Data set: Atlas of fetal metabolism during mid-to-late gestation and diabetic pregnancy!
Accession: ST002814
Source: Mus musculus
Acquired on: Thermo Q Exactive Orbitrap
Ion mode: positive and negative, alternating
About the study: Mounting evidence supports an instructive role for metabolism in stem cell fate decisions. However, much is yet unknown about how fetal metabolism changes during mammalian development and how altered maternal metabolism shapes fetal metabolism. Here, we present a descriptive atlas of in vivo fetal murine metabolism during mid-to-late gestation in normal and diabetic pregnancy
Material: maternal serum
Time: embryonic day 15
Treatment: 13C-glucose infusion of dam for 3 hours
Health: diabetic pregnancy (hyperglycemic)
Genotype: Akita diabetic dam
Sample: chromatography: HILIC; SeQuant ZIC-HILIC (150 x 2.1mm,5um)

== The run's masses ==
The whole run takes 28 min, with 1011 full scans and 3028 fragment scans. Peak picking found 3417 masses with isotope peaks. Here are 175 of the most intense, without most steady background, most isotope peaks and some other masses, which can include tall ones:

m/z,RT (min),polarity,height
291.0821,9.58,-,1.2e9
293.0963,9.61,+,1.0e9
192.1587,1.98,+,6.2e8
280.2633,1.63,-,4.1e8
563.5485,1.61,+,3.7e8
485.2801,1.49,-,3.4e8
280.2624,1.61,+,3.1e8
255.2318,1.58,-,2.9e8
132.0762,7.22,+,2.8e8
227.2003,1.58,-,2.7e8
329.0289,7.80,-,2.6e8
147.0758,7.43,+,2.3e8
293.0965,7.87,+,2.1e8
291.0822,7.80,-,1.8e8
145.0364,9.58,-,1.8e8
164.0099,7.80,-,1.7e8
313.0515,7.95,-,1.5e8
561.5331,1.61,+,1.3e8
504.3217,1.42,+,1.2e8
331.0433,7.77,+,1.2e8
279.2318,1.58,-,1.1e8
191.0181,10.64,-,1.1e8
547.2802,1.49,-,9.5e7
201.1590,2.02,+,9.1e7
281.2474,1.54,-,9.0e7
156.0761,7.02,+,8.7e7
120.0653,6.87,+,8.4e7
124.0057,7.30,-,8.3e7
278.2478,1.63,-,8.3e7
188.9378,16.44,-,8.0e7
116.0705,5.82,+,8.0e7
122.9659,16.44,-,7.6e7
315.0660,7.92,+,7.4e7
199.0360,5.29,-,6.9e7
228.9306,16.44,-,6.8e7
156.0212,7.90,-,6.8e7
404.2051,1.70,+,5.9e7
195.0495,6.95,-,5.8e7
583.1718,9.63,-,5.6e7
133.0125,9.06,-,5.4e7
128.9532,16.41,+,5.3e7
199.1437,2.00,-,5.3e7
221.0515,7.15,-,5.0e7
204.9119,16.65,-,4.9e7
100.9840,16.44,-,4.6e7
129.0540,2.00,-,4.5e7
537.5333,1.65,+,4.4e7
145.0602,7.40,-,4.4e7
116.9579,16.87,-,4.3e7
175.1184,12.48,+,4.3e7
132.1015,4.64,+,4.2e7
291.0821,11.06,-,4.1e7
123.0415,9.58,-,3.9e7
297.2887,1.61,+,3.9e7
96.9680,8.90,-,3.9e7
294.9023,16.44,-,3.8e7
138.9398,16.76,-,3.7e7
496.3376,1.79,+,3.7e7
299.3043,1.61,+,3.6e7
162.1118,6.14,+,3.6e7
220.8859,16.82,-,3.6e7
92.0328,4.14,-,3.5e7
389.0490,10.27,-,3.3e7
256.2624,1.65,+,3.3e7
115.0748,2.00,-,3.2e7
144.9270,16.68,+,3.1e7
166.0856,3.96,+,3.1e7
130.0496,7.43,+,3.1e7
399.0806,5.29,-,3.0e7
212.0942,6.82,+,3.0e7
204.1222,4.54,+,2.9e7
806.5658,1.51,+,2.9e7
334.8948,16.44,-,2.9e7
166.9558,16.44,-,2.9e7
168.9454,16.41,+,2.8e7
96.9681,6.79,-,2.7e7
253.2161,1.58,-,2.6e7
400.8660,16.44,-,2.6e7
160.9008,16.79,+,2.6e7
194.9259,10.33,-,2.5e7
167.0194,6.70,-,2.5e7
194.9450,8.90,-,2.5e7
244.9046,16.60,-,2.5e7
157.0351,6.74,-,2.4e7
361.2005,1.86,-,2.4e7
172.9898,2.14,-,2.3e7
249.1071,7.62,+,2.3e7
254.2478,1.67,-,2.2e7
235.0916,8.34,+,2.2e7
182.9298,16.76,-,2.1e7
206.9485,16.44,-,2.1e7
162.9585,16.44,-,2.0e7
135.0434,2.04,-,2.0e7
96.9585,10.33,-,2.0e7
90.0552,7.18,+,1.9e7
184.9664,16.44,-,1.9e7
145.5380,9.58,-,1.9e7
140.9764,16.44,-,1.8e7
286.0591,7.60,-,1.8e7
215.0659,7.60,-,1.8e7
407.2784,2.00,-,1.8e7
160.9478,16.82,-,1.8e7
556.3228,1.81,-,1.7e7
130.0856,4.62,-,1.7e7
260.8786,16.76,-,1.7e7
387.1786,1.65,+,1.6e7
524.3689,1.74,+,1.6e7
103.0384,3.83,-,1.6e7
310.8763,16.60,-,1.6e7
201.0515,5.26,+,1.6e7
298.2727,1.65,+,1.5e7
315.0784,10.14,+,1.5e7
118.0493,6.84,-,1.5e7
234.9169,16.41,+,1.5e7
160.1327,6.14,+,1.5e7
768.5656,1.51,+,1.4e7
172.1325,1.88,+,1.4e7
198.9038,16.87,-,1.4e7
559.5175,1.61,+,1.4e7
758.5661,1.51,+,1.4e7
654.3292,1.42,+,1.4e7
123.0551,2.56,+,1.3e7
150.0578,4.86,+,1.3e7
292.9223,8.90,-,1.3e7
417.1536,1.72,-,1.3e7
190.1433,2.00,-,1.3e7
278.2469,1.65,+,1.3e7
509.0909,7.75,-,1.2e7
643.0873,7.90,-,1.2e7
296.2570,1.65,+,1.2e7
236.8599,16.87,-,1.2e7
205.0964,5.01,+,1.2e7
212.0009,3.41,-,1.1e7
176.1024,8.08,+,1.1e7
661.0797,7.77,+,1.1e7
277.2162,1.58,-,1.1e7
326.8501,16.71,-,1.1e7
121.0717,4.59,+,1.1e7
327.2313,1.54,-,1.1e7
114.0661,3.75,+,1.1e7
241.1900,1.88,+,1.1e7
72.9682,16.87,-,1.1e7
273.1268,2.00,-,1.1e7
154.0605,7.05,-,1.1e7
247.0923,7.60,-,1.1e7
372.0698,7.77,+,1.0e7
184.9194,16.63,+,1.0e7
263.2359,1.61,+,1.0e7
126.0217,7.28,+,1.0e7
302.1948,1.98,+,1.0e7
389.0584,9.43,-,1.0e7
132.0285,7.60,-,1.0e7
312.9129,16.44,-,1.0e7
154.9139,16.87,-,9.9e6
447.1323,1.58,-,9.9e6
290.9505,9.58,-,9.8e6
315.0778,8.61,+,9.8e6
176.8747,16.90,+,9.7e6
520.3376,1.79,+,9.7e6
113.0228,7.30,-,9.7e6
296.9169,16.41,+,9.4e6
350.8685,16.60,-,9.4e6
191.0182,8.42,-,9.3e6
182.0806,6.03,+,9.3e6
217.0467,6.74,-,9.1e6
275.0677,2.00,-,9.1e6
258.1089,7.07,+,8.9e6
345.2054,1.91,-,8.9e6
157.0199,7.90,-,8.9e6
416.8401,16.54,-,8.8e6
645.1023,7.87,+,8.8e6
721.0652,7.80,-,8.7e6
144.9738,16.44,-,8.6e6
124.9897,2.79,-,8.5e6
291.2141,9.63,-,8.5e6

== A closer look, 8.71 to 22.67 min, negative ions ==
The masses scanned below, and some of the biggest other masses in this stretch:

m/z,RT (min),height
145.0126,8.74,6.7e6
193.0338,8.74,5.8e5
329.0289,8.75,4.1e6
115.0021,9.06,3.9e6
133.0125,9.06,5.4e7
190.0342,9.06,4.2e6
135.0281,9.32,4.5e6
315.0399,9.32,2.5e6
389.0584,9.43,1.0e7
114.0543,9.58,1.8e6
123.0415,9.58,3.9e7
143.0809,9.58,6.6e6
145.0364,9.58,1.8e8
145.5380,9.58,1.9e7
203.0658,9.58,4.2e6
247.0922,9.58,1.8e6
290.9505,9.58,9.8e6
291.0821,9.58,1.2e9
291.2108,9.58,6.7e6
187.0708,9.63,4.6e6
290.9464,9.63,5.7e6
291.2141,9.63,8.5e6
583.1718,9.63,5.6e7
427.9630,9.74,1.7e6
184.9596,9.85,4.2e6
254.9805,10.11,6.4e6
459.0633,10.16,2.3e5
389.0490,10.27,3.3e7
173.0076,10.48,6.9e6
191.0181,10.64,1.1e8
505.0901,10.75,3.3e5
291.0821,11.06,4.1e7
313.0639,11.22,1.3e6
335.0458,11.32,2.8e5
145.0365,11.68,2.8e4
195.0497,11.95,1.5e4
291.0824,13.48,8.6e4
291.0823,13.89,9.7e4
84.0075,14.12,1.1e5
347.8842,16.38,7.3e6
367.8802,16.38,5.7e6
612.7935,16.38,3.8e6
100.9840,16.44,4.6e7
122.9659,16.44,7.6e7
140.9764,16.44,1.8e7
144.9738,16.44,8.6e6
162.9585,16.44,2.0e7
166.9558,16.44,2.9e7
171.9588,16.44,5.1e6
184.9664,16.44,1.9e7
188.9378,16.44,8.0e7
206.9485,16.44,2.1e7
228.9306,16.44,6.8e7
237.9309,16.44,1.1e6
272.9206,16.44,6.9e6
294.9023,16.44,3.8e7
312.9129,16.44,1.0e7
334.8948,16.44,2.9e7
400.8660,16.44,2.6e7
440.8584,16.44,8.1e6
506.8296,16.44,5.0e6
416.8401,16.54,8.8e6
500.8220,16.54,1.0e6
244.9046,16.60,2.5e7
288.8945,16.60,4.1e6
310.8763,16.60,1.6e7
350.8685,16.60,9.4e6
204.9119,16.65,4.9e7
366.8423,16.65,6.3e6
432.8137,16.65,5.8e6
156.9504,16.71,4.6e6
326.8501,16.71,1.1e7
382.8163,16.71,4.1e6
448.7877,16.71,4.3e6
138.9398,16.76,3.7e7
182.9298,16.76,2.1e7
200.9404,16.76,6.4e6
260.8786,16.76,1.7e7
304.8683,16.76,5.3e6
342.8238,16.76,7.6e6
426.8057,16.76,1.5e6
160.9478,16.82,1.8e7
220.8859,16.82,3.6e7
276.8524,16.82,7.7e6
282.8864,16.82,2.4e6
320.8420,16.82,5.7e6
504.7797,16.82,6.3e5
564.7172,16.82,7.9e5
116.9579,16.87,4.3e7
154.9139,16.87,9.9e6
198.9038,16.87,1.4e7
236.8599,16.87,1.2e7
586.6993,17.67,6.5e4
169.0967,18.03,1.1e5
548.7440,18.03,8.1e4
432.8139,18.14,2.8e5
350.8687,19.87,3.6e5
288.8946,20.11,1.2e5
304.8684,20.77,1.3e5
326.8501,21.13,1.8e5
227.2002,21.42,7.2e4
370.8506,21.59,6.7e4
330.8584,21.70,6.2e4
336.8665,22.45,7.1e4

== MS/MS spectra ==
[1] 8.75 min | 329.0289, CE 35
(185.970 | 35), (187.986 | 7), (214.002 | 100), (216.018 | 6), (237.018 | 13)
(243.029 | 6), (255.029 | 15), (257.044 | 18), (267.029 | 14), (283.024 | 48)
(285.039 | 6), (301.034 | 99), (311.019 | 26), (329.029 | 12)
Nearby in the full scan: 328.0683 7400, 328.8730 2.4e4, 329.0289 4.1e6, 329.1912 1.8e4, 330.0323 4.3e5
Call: Ion formula probably C16H9O8-. The call may need more than this one scan. Estimated probability 0.73.
Annotated peaks:
  m/z 243.029 C13H7O5- loss of C3H2O3
  m/z 257.044 C14H9O5- loss of C2O3
  m/z 285.039 C15H9O6- loss of CO2
  m/z 301.034 C15H9O7- loss of CO
  m/z 329.029 C16H9O8- precursor

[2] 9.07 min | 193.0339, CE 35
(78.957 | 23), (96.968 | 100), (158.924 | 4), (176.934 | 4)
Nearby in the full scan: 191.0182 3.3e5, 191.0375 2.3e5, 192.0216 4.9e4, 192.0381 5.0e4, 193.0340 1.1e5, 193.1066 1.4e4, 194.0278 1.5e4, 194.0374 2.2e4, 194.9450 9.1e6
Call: Reads as inorganic or metal-containing ion. Estimated probability 0.80.

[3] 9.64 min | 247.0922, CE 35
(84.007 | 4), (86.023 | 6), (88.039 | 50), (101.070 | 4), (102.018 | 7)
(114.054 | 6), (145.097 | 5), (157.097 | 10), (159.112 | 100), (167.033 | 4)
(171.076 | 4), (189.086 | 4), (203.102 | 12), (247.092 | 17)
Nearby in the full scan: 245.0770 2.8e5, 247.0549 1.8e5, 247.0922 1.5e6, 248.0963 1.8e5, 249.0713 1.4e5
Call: Composition C9H15N2O6-; not identified further. Much of the strong signal is not assigned to this ion.

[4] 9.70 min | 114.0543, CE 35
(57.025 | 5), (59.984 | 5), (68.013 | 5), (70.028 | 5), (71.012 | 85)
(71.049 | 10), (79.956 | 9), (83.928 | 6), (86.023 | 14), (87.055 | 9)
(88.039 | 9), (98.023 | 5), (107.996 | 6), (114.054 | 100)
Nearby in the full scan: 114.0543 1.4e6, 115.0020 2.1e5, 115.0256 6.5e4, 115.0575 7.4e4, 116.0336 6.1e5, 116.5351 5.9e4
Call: Mass differences fit C2H4 to 86.023, HNCO to 71.049. Formula: undetermined. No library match.

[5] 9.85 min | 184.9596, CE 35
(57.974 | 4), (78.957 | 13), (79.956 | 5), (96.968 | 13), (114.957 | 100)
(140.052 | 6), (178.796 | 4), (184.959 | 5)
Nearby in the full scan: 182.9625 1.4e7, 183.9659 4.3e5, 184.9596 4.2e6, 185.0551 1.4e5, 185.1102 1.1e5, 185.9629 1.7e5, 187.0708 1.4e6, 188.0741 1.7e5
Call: Reads as inorganic or metal-containing ion. Estimated probability 0.80.

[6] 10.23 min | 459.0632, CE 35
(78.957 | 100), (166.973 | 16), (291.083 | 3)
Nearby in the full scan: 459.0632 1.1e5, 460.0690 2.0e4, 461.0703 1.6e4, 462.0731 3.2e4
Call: Reads as inorganic or metal-containing ion. Estimated probability 0.65.

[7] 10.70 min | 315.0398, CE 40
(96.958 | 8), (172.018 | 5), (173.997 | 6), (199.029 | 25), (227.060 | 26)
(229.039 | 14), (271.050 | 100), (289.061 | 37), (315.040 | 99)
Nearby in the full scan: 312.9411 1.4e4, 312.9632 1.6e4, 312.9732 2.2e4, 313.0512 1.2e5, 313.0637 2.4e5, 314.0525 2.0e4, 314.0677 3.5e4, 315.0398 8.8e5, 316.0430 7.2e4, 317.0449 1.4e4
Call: Mass differences fit CO2 to 271.050, C3H2O3 to 229.039. Formula: undetermined. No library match.

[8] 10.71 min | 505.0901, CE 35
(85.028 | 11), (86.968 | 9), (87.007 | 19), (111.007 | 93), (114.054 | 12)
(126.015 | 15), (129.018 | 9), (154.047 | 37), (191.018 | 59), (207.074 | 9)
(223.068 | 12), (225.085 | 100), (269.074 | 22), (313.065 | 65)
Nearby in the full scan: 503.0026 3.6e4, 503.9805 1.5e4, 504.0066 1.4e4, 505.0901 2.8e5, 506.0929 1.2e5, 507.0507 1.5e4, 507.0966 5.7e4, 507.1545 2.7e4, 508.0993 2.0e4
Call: Ranked ion formulas (unconfirmed): C28H17ClF3N2O2-, score 0.37. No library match.

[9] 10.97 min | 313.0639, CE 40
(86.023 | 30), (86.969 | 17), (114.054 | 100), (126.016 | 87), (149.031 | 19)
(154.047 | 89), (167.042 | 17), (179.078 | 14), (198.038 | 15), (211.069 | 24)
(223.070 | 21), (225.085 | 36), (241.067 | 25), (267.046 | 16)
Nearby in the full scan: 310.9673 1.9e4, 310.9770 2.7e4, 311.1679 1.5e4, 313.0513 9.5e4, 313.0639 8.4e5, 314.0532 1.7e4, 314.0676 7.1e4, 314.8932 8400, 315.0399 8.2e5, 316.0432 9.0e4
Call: Composition C10H14N2NaO8-; not identified further. This ion alone may not settle the call.

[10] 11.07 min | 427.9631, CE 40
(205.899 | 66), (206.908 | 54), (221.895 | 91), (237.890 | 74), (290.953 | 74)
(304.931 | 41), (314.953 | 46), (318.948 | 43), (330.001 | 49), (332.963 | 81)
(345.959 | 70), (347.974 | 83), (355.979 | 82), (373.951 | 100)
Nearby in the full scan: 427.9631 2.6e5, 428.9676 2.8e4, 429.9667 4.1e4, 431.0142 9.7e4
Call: Reads as inorganic or metal-containing ion. Estimated probability 0.80.

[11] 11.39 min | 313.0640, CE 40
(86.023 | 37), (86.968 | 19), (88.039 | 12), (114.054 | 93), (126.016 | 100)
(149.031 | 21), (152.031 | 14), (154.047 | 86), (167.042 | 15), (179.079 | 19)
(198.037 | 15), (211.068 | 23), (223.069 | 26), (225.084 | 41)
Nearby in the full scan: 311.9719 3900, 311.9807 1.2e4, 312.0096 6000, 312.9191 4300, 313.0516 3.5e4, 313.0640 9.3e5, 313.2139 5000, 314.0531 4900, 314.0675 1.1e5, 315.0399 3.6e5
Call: Composition C10H14N2NaO8-; not identified further. This ion alone may not settle the call. Estimated probability 0.91.
Annotated peaks:
  m/z 86.023 CH5NNaO2-
  m/z 114.054 C3H9NNaO2-
  m/z 198.037 C6H9NNaO5-
  m/z 211.068 C7H12N2NaO4-
  m/z 223.069 C8H12N2NaO4- loss of C2H2O4
  m/z 225.084 C8H14N2NaO4- loss of C2O4

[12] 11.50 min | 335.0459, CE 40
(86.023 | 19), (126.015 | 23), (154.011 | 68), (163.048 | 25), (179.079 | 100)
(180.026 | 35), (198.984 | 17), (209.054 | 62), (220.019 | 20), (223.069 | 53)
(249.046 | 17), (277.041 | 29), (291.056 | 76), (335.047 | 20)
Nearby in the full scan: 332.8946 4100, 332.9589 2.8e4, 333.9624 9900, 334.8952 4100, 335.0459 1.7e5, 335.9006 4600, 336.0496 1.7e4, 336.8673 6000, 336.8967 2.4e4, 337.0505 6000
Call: Mass differences fit CO2 to 291.056, C3H2O3 to 249.046. Ranked ion formulas (unconfirmed): C9H11N4O10-, score 0.60. If C9H11N4O10-: assigned product ions: 291.056 C8H11N4O8-, 277.041 C7H9N4O8-, 249.046 C6H9N4O7-, 198.984 C2H3N2O9-, 180.026 C3H6N3O6-. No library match.

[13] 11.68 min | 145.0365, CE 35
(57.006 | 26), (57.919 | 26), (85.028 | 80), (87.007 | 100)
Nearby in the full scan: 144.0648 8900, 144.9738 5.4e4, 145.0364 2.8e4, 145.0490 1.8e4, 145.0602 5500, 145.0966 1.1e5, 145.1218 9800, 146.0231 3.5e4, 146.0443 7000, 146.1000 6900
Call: Ion formula probably C3H5N4O3-. Estimated probability 0.51. The spectrum may be mixed.
Chance of each structure for C3H6N4O3 [M-H]-:
  Triuret, NC(=O)NC(=O)NC(N)=O (26%)
  other (74%)

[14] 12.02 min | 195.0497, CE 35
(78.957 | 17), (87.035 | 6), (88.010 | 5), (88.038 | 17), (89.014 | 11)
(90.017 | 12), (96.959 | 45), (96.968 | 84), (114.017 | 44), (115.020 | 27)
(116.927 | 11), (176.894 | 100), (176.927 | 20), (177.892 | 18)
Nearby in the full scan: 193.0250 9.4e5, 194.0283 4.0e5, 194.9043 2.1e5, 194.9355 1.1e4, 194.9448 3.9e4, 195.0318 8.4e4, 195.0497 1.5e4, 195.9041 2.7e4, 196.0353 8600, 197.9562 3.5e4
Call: Ion formula probably C6H11O7-. The call may need more than this one scan. The spectrum may be mixed.

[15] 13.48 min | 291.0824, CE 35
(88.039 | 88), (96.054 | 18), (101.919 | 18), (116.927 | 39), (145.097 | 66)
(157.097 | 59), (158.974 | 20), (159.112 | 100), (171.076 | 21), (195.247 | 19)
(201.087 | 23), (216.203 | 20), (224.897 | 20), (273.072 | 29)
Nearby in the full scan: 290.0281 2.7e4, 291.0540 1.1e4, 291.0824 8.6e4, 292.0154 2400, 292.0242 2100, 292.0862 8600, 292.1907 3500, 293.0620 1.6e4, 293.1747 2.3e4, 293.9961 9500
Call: Composition C10H15N2O8-; not identified further.

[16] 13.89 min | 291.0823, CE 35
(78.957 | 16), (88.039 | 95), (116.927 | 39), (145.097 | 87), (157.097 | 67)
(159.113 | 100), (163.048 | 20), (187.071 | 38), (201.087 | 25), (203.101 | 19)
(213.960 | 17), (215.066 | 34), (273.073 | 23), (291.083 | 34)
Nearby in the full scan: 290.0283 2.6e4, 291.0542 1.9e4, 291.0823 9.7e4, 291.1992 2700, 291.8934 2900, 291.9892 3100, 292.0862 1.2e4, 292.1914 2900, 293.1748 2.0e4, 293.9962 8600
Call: [M-H]- of C10H16N2O8: EDTA, O=C(O)CN(CCN(CC(=O)O)CC(=O)O)CC(=O)O, or an isomer much like it.

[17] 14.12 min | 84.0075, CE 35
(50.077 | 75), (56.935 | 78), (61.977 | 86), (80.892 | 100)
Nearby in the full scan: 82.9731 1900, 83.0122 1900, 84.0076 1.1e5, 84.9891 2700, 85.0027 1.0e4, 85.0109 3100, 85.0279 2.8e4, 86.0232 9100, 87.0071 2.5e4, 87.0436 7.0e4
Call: Reads as inorganic or metal-containing ion. Estimated probability 0.65.

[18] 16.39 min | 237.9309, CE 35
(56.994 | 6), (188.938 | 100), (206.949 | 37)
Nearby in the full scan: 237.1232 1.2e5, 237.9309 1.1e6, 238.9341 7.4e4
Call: Reads as inorganic or metal-containing ion. Estimated probability 0.80.

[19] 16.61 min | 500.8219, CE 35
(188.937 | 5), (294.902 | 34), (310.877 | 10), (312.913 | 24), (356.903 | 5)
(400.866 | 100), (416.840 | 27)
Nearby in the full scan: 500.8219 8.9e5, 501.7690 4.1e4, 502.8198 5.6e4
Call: Reads as inorganic or metal-containing ion. Estimated probability 0.80.

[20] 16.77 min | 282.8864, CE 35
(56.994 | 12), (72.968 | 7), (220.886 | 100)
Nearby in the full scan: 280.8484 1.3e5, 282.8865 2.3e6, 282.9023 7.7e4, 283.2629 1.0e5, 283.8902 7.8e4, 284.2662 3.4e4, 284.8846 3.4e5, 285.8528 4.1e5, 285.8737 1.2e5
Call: Reads as inorganic or metal-containing ion. Estimated probability 0.80.

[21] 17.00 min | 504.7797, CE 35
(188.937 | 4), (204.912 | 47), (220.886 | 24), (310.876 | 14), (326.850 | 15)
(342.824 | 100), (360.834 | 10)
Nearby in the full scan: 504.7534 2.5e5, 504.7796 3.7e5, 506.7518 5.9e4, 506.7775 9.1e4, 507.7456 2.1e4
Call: Reads as inorganic or metal-containing ion. Estimated probability 0.80.

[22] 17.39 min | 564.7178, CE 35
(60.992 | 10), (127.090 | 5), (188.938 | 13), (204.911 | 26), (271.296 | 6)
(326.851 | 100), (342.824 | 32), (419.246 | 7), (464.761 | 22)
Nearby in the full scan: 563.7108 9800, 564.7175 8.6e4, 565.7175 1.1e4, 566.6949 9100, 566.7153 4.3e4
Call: Reads as inorganic or metal-containing ion. Estimated probability 0.80.

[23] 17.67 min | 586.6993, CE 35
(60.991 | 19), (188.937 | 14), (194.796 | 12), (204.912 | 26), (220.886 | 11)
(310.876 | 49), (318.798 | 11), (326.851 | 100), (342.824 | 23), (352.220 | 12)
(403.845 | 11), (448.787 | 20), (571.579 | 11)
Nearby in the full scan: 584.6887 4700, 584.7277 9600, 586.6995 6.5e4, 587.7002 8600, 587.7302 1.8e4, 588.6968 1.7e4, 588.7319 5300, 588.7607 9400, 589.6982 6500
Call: Reads as inorganic or metal-containing ion. Estimated probability 0.65.

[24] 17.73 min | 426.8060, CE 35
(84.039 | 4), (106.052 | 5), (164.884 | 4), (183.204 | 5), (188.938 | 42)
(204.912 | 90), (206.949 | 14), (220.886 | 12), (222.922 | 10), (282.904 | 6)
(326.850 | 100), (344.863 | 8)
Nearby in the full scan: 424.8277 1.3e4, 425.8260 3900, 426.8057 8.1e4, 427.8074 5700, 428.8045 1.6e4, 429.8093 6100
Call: Reads as inorganic or metal-containing ion. Estimated probability 0.80.

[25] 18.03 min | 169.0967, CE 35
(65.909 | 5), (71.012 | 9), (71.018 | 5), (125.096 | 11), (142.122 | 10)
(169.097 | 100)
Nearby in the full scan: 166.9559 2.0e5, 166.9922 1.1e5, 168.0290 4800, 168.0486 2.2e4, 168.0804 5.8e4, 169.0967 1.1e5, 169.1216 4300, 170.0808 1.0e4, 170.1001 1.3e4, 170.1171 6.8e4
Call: Ion formula probably C8H13N2O2-. The call may need more than this one scan.

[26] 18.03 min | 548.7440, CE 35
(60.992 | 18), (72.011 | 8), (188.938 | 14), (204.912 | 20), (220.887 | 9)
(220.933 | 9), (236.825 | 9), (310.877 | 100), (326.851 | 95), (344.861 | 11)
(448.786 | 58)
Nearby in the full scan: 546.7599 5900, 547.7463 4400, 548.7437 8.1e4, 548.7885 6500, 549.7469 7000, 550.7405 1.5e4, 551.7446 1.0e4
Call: Reads as inorganic or metal-containing ion. Estimated probability 0.80.

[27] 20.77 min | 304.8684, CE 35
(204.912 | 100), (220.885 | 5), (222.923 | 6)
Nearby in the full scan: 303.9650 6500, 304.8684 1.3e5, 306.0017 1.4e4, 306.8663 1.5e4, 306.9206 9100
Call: Reads as inorganic or metal-containing ion. Estimated probability 0.80.

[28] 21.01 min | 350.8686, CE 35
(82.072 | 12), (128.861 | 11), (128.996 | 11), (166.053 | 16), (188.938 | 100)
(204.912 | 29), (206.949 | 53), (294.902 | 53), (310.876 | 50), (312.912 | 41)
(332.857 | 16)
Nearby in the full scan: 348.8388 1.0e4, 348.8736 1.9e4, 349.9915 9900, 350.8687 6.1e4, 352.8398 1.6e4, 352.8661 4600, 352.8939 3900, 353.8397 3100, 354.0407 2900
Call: Reads as inorganic or metal-containing ion. Estimated probability 0.80.

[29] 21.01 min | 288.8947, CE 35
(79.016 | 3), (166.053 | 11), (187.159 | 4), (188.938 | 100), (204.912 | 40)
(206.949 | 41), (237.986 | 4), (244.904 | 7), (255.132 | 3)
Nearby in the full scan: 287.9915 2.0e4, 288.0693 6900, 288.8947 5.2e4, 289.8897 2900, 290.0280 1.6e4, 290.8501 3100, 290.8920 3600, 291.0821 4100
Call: Reads as inorganic or metal-containing ion. Estimated probability 0.80.

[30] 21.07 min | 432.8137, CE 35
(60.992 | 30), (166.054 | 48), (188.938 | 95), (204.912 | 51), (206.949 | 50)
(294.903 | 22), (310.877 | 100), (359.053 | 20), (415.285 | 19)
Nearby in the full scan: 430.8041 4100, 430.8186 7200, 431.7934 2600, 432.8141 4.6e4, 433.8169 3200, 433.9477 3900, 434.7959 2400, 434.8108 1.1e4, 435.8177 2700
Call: Reads as inorganic or metal-containing ion. Estimated probability 0.80.

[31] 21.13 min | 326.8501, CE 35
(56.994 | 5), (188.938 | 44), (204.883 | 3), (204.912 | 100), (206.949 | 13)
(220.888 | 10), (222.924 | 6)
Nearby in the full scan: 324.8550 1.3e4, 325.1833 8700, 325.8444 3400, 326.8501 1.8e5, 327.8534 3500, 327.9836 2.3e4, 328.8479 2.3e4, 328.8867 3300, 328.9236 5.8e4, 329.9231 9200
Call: Reads as inorganic or metal-containing ion. Estimated probability 0.80.

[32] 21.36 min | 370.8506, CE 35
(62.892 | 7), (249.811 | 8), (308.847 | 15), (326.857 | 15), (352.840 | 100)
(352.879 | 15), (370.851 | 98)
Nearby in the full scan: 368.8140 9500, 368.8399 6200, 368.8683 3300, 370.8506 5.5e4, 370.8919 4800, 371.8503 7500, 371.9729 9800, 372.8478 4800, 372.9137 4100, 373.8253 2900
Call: Reads as inorganic or metal-containing ion. Estimated probability 0.80.

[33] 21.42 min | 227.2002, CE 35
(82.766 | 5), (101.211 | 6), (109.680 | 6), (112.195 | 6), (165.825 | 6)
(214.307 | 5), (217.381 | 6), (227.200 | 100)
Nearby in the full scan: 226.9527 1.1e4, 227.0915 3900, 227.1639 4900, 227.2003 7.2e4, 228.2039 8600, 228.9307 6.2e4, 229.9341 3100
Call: Ion formula probably C14H27O2-. This scan alone may not settle the call.

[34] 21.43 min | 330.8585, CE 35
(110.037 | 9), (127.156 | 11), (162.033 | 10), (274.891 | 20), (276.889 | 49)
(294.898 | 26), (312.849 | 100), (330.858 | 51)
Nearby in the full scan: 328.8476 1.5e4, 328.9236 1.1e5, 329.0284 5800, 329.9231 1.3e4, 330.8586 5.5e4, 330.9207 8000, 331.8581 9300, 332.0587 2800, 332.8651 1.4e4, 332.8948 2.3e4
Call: Reads as inorganic or metal-containing ion. Estimated probability 0.80.

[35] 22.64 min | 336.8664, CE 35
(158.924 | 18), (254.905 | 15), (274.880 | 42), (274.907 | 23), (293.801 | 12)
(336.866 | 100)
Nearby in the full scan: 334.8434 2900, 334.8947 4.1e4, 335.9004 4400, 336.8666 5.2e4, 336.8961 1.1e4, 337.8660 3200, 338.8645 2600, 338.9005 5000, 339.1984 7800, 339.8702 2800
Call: Reads as inorganic or metal-containing ion. Estimated probability 0.65.

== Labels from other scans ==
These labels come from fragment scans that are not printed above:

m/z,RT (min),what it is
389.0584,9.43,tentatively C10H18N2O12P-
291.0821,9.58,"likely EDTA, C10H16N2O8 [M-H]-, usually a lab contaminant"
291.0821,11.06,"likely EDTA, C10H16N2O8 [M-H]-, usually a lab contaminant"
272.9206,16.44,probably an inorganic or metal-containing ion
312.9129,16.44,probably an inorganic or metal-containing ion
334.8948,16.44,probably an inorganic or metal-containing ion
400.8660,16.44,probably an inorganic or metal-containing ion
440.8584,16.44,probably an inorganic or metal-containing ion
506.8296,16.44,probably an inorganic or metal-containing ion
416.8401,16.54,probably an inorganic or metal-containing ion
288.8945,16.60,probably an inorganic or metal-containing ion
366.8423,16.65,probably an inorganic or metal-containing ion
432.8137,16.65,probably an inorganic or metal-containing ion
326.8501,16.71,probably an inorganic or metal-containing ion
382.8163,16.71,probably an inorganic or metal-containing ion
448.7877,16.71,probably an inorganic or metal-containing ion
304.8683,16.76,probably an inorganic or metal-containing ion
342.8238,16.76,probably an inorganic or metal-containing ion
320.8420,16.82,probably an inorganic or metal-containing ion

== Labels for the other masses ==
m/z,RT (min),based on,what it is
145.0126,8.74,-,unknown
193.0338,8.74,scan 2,probably an inorganic or metal-containing ion
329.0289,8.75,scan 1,tentatively C16H9O8-
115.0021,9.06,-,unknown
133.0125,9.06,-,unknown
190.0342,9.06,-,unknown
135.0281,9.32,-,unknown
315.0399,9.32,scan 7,unknown
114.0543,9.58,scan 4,unknown
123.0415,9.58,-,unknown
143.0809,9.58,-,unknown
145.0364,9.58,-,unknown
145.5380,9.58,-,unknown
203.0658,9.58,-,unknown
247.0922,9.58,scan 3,probably C9H15N2O6- (the spectrum may be mixed)
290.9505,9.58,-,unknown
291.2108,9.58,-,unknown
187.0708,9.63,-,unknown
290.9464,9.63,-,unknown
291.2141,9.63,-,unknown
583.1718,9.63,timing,"probably [2M-H]- of the molecule that gives 291.0821 (likely EDTA), usually a lab contaminant"
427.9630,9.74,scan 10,probably an inorganic or metal-containing ion
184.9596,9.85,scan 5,probably an inorganic or metal-containing ion
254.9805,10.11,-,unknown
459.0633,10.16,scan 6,probably an inorganic or metal-containing ion
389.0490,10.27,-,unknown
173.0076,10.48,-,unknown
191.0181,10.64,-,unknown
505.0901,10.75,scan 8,unknown
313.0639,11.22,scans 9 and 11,probably C10H14N2NaO8-
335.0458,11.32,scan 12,unknown
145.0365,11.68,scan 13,tentatively C3H5N4O3- (the spectrum may be mixed)
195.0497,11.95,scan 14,tentatively C6H11O7- (the spectrum may be mixed)
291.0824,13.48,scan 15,probably C10H15N2O8-
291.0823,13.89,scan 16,"likely EDTA or an isomer, C10H16N2O8 [M-H]-, usually a lab contaminant"
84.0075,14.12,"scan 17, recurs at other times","probably an inorganic or metal-containing ion (perhaps background, or a peak's tail)"
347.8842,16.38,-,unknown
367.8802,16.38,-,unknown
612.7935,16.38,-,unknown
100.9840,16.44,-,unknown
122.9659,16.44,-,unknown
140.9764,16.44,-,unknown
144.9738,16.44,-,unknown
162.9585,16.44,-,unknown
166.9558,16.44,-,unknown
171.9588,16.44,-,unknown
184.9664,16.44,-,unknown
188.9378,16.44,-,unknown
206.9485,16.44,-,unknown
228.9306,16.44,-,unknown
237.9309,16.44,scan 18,probably an inorganic or metal-containing ion
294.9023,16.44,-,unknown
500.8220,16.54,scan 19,probably an inorganic or metal-containing ion
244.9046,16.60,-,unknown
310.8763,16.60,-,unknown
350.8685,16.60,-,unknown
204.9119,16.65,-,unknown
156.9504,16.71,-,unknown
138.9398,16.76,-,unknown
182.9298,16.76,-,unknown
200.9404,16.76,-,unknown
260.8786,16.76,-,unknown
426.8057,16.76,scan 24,probably an inorganic or metal-containing ion
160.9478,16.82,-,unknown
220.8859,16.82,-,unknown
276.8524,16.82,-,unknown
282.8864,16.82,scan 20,probably an inorganic or metal-containing ion
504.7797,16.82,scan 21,probably an inorganic or metal-containing ion
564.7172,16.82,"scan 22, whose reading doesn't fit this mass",unknown
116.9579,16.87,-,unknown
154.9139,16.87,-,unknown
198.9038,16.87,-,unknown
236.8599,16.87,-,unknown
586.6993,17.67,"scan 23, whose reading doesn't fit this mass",unknown
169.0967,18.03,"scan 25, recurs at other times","tentatively C8H13N2O2- (perhaps background, or a peak's tail)"
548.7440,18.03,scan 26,probably an inorganic or metal-containing ion
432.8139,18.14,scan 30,probably an inorganic or metal-containing ion
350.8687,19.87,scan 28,probably an inorganic or metal-containing ion
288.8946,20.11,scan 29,probably an inorganic or metal-containing ion
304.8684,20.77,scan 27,probably an inorganic or metal-containing ion
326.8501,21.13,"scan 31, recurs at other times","probably an inorganic or metal-containing ion (perhaps background, or a peak's tail)"
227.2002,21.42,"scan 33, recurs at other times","tentatively C14H27O2- (perhaps background, or a peak's tail)"
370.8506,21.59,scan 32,probably an inorganic or metal-containing ion
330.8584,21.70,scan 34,probably an inorganic or metal-containing ion
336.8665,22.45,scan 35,probably an inorganic or metal-containing ion

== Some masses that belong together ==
- At 9.58 min, 2 masses probably come from one molecule, likely EDTA (C10H16N2O8), usually a lab contaminant: 291.0821 [M-H]- and 583.1718 [2M-H]-.